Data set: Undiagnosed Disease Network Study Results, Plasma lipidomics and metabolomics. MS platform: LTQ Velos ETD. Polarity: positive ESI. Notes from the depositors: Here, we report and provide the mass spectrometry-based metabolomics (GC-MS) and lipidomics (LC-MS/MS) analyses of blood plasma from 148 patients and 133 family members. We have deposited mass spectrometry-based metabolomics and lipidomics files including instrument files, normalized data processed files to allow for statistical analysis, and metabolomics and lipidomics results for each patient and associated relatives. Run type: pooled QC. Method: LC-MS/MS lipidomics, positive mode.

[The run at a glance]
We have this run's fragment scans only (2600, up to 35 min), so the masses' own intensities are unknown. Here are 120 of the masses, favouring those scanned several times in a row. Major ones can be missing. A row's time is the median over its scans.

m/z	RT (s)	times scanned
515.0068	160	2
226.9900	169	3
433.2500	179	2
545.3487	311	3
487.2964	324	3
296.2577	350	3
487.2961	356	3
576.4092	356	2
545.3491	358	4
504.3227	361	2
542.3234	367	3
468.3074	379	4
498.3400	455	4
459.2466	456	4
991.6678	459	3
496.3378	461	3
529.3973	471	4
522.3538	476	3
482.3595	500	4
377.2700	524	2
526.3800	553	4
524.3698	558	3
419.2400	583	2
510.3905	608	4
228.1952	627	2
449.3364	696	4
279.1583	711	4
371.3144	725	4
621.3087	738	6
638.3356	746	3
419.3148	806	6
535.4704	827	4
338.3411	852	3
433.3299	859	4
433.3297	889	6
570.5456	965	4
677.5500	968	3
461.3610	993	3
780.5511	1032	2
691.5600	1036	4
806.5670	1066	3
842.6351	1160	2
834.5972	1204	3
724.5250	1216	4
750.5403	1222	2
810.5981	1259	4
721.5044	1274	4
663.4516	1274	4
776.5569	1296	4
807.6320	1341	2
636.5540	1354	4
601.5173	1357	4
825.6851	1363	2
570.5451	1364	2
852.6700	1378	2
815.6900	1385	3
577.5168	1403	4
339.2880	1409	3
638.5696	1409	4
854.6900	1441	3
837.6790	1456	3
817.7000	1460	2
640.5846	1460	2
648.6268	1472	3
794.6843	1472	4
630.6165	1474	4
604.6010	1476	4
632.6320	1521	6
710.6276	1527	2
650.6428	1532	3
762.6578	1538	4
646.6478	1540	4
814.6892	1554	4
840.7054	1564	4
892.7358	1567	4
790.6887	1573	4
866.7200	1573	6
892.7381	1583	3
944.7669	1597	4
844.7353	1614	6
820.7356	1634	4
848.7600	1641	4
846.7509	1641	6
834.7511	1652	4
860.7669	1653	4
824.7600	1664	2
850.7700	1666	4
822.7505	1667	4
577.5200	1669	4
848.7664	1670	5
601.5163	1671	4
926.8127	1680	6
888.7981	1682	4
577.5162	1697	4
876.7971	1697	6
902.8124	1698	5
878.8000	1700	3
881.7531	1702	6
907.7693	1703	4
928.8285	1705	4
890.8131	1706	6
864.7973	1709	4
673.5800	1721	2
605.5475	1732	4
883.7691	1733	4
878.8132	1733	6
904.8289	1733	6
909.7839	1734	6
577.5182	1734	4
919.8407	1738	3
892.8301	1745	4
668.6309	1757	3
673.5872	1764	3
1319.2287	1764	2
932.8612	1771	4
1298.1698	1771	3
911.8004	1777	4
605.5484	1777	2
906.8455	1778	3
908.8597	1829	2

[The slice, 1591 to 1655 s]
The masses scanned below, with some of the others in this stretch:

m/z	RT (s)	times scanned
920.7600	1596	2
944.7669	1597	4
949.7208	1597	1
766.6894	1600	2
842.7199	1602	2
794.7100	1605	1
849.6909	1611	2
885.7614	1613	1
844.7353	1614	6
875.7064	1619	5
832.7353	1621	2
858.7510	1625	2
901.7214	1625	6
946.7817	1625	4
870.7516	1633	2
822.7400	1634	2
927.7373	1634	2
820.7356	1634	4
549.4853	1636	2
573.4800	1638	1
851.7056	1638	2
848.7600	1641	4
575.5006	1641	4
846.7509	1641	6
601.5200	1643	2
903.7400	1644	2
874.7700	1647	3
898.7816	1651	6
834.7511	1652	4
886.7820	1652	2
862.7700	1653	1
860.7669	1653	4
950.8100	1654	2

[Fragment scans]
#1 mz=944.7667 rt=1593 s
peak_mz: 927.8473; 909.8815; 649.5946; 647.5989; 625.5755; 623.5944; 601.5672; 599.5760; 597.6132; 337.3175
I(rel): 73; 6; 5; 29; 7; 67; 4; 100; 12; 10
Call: Tentative composition C61H102NO6+. This scan alone may not settle the call.
Assigned peaks: m/z 599.5760 C41H75O2+; m/z 601.5672 C44H73+; m/z 623.5944 C40H79O4+; m/z 625.5755 C39H77O5+

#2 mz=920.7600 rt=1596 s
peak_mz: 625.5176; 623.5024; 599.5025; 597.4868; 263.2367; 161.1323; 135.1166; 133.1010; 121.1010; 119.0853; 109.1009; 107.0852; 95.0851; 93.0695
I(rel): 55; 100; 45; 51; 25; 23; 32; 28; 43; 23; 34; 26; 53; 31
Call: Tentative composition C59H102NO6+.
Assigned peaks: m/z 93.0695 C7H9+; m/z 95.0851 C7H11+; m/z 107.0852 C8H11+; m/z 109.1009 C8H13+; m/z 119.0853 C9H11+; m/z 121.1010 C9H13+; m/z 133.1010 C10H13+; m/z 135.1166 C10H15+; m/z 161.1323 C12H17+; m/z 263.2367 C18H31O+; m/z 597.4868 C39H65O4+; m/z 599.5025 C39H67O4+; m/z 623.5024 C41H67O4+; m/z 625.5176 C41H69O4+

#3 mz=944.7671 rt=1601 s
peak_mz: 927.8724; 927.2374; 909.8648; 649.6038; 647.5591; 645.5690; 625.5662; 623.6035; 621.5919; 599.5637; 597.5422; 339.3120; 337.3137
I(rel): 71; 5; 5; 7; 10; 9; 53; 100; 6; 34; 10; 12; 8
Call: Tentative composition C61H102NO6+.

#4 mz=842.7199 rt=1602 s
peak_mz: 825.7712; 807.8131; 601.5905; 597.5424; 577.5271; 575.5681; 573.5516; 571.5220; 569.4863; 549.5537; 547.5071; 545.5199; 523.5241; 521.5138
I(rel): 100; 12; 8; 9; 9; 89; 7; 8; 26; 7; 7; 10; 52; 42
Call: Tentative composition C53H96NO6+.

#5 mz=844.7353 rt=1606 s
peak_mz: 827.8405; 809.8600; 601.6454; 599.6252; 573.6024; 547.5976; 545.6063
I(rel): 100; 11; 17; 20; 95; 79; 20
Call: Tentative composition C53H98NO6+. This scan alone may not settle the call.

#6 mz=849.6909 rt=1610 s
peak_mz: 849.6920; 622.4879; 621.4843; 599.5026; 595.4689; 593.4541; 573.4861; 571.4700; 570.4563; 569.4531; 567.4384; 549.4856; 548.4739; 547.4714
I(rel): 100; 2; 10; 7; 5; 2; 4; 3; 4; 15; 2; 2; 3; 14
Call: Tentative composition C53H94NaO6+.
Assigned peaks: m/z 547.4714 C35H63O4+; m/z 593.4541 C37H62NaO4+; m/z 599.5026 C39H67O4+; m/z 621.4843 C39H66NaO4+; m/z 849.6920 precursor

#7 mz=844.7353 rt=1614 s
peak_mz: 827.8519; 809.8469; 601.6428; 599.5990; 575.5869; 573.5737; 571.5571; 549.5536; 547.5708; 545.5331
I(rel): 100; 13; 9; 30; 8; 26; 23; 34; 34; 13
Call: Tentative composition C53H98NO6+. Much of the strong signal is not assigned to this ion.

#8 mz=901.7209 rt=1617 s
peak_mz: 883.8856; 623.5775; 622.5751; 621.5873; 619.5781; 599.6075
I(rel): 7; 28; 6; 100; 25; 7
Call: Composition C57H98NaO6+; not identified further. This ion alone may not settle the call.

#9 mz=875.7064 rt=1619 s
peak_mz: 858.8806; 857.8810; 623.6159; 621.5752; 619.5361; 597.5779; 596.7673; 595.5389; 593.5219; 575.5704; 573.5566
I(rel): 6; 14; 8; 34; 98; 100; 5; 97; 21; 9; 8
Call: C55H96NaO6+; most likely C55H96O6 as [M+Na]+. No structure assigned. This scan alone may not settle the call.
Assigned peaks: m/z 575.5704 C37H76NaO2+; m/z 595.5389 C39H72NaO2+; m/z 597.5779 C38H77O4+; m/z 621.5752 C38H78NaO4+

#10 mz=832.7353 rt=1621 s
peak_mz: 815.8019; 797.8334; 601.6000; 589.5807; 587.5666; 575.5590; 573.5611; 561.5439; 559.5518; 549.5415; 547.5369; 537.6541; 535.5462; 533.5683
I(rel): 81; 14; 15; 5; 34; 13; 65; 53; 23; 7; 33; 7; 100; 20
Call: Tentative composition C52H98NO6+.

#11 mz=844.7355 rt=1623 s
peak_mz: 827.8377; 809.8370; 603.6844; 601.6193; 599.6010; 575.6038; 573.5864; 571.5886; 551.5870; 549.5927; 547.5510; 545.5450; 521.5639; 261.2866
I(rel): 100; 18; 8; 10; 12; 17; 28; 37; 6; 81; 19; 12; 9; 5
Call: Tentative composition C53H98NO6+.

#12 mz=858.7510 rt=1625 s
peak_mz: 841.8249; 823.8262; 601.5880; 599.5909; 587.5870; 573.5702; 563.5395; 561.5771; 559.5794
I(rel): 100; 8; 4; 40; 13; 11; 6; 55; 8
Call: Tentative composition C54H100NO6+. This scan alone may not settle the call. Much of the strong signal is not assigned to this ion.

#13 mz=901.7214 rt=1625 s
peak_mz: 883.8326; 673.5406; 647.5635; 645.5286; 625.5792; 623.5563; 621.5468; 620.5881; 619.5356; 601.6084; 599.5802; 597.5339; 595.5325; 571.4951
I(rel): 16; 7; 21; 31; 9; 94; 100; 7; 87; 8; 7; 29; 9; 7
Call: C57H98NaO6+; most likely C57H98O6 as [M+Na]+. No structure assigned. This scan alone may not settle the call.
Assigned peaks: m/z 621.5468 C39H73O5+; m/z 673.5406 C42H73O6+

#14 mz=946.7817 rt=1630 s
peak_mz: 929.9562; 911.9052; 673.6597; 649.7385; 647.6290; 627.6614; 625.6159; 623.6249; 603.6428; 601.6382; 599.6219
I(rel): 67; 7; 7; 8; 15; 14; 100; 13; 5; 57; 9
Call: Tentative composition C61H104NO6+.

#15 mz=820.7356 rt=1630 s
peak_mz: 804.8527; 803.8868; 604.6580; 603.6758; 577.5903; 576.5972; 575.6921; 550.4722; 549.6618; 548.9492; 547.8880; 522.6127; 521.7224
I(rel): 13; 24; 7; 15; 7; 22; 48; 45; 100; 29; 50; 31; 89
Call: Tentative composition C51H98NO6+. Much of the strong signal is not assigned to this ion.

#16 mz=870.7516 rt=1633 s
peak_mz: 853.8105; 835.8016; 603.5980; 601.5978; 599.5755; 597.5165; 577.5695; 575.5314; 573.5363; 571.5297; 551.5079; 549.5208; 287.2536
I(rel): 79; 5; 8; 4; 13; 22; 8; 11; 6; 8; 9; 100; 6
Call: Tentative composition C55H100NO6+.
Assigned peaks: m/z 549.5208 C36H69O3+; m/z 571.5297 C35H71O5+; m/z 577.5695 C42H73+; m/z 599.5755 C41H75O2+

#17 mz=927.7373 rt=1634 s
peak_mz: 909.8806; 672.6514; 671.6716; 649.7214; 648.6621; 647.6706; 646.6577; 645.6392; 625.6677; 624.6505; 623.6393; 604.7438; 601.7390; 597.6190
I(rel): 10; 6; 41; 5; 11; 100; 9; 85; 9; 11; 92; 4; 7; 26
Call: Composition C59H100NaO6+; not identified further. This scan alone may not settle the call.

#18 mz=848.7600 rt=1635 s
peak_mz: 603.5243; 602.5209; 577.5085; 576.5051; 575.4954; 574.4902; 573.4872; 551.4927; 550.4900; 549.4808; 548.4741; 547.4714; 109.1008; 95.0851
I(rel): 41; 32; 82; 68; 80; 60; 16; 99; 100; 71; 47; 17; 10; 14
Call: Composition C53H100NO6+; not identified further. The selected precursor is its M+2 isotope peak.

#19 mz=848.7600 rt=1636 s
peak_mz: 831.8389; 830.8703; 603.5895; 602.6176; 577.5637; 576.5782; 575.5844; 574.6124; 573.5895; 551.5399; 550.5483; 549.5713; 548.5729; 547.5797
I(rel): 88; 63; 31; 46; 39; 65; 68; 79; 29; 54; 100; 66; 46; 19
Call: Tentative composition C53H100NO6+. The selected precursor is its M+2 isotope peak.

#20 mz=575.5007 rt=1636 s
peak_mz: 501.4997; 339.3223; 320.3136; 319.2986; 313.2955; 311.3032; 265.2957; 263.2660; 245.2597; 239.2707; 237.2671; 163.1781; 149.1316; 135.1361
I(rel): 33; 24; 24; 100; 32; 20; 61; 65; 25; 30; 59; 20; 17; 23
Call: Tentative composition C37H67O4+.

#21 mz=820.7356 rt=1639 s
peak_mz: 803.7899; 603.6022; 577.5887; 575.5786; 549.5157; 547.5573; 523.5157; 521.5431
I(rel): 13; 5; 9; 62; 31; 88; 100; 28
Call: Composition C51H98NO6+; not identified further. This scan alone may not settle the call.

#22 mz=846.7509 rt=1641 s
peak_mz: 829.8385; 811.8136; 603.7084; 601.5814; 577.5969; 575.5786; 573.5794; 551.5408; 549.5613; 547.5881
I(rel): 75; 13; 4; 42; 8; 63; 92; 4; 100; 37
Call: Tentative composition C53H100NO6+. This scan alone may not settle the call.

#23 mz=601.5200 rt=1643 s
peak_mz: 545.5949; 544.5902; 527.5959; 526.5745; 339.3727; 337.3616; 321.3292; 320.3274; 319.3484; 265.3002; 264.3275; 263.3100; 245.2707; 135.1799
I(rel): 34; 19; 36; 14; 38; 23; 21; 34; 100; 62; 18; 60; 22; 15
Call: Tentative composition C39H69O4+. This scan alone may not settle the call.

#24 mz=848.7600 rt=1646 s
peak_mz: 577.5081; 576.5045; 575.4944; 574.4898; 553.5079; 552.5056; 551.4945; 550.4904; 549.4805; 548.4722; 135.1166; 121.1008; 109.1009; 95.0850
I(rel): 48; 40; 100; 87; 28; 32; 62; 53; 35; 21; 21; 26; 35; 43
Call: Composition C53H100NO6+; not identified further. The selected precursor is its M+2 isotope peak.

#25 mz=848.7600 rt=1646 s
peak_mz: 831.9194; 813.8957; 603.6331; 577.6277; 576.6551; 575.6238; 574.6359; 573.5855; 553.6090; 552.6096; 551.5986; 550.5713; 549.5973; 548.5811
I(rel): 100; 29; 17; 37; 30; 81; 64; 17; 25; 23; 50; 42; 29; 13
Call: Tentative composition C53H100NO6+. The selected precursor is its M+2 isotope peak.

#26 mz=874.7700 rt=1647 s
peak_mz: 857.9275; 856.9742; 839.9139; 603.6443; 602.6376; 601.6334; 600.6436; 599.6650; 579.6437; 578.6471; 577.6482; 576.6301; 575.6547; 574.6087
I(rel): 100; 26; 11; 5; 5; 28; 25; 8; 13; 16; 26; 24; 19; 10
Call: Tentative composition C55H102NO6+. The selected precursor is its M+2 isotope peak.

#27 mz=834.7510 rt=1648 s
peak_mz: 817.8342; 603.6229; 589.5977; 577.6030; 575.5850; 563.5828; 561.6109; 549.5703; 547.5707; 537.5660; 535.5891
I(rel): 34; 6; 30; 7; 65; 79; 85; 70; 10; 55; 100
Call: Tentative composition C52H100NO6+. This scan alone may not settle the call.

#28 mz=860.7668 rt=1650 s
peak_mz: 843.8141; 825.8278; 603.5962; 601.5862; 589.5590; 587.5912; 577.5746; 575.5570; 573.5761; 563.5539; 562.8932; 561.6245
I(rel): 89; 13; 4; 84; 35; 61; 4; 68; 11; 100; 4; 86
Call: Composition C54H102NO6+; not identified further. This scan alone may not settle the call.

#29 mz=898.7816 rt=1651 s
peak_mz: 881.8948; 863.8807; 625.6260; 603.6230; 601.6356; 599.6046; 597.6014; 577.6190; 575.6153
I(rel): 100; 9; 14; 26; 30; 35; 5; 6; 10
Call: Tentative composition C57H104NO6+. This scan alone may not settle the call.

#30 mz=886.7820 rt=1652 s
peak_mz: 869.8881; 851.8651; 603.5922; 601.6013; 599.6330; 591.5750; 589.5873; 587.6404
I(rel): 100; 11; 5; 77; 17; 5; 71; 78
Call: Tentative composition C56H104NO6+. This scan alone may not settle the call.

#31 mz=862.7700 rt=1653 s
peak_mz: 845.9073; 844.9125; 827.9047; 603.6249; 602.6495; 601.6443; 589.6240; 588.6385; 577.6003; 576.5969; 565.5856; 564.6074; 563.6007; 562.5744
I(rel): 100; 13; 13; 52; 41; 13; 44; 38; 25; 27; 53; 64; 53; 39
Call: Tentative composition C54H102NO6+. The selected precursor is its M+2 isotope peak.

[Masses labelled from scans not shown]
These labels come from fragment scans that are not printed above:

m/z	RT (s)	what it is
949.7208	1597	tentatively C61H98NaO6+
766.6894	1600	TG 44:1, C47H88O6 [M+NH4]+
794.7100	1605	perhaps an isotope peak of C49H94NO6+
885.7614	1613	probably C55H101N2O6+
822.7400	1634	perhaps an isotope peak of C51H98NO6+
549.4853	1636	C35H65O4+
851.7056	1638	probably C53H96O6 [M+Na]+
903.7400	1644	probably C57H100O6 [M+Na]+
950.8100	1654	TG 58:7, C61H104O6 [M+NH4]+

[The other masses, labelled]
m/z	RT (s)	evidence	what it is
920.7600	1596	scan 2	tentatively C59H102NO6+
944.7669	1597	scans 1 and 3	tentatively C61H102NO6+
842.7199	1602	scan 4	tentatively C53H96NO6+
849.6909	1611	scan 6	tentatively C53H94NaO6+
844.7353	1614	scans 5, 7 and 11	tentatively C53H98NO6+
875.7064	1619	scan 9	probably C55H96O6 [M+Na]+
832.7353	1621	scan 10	tentatively C52H98NO6+
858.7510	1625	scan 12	tentatively C54H100NO6+ (the spectrum may be mixed)
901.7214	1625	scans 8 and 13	probably C57H98O6 [M+Na]+
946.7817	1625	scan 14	tentatively C61H104NO6+
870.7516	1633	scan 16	tentatively C55H100NO6+
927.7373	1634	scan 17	probably C59H100NaO6+
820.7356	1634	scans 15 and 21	tentatively C51H98NO6+ (the spectrum may be mixed)
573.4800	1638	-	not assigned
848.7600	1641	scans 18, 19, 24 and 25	perhaps an isotope peak of C53H100NO6+
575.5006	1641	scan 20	tentatively C37H67O4+
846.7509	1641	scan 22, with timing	probably [M+NH4]+ of the molecule that gives 851.7056 (C53H96O6)
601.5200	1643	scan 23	tentatively C39H69O4+
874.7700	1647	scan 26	perhaps an isotope peak of C55H102NO6+
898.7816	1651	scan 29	tentatively C57H104NO6+
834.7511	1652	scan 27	tentatively C52H100NO6+
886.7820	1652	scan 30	tentatively C56H104NO6+
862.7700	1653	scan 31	perhaps an isotope peak of C54H102NO6+
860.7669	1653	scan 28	probably C54H102NO6+

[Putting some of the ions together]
- At 1638 s, 2 masses probably come from one molecule, C53H96O6: 851.7056 [M+Na]+ and 846.7509 [M+NH4]+.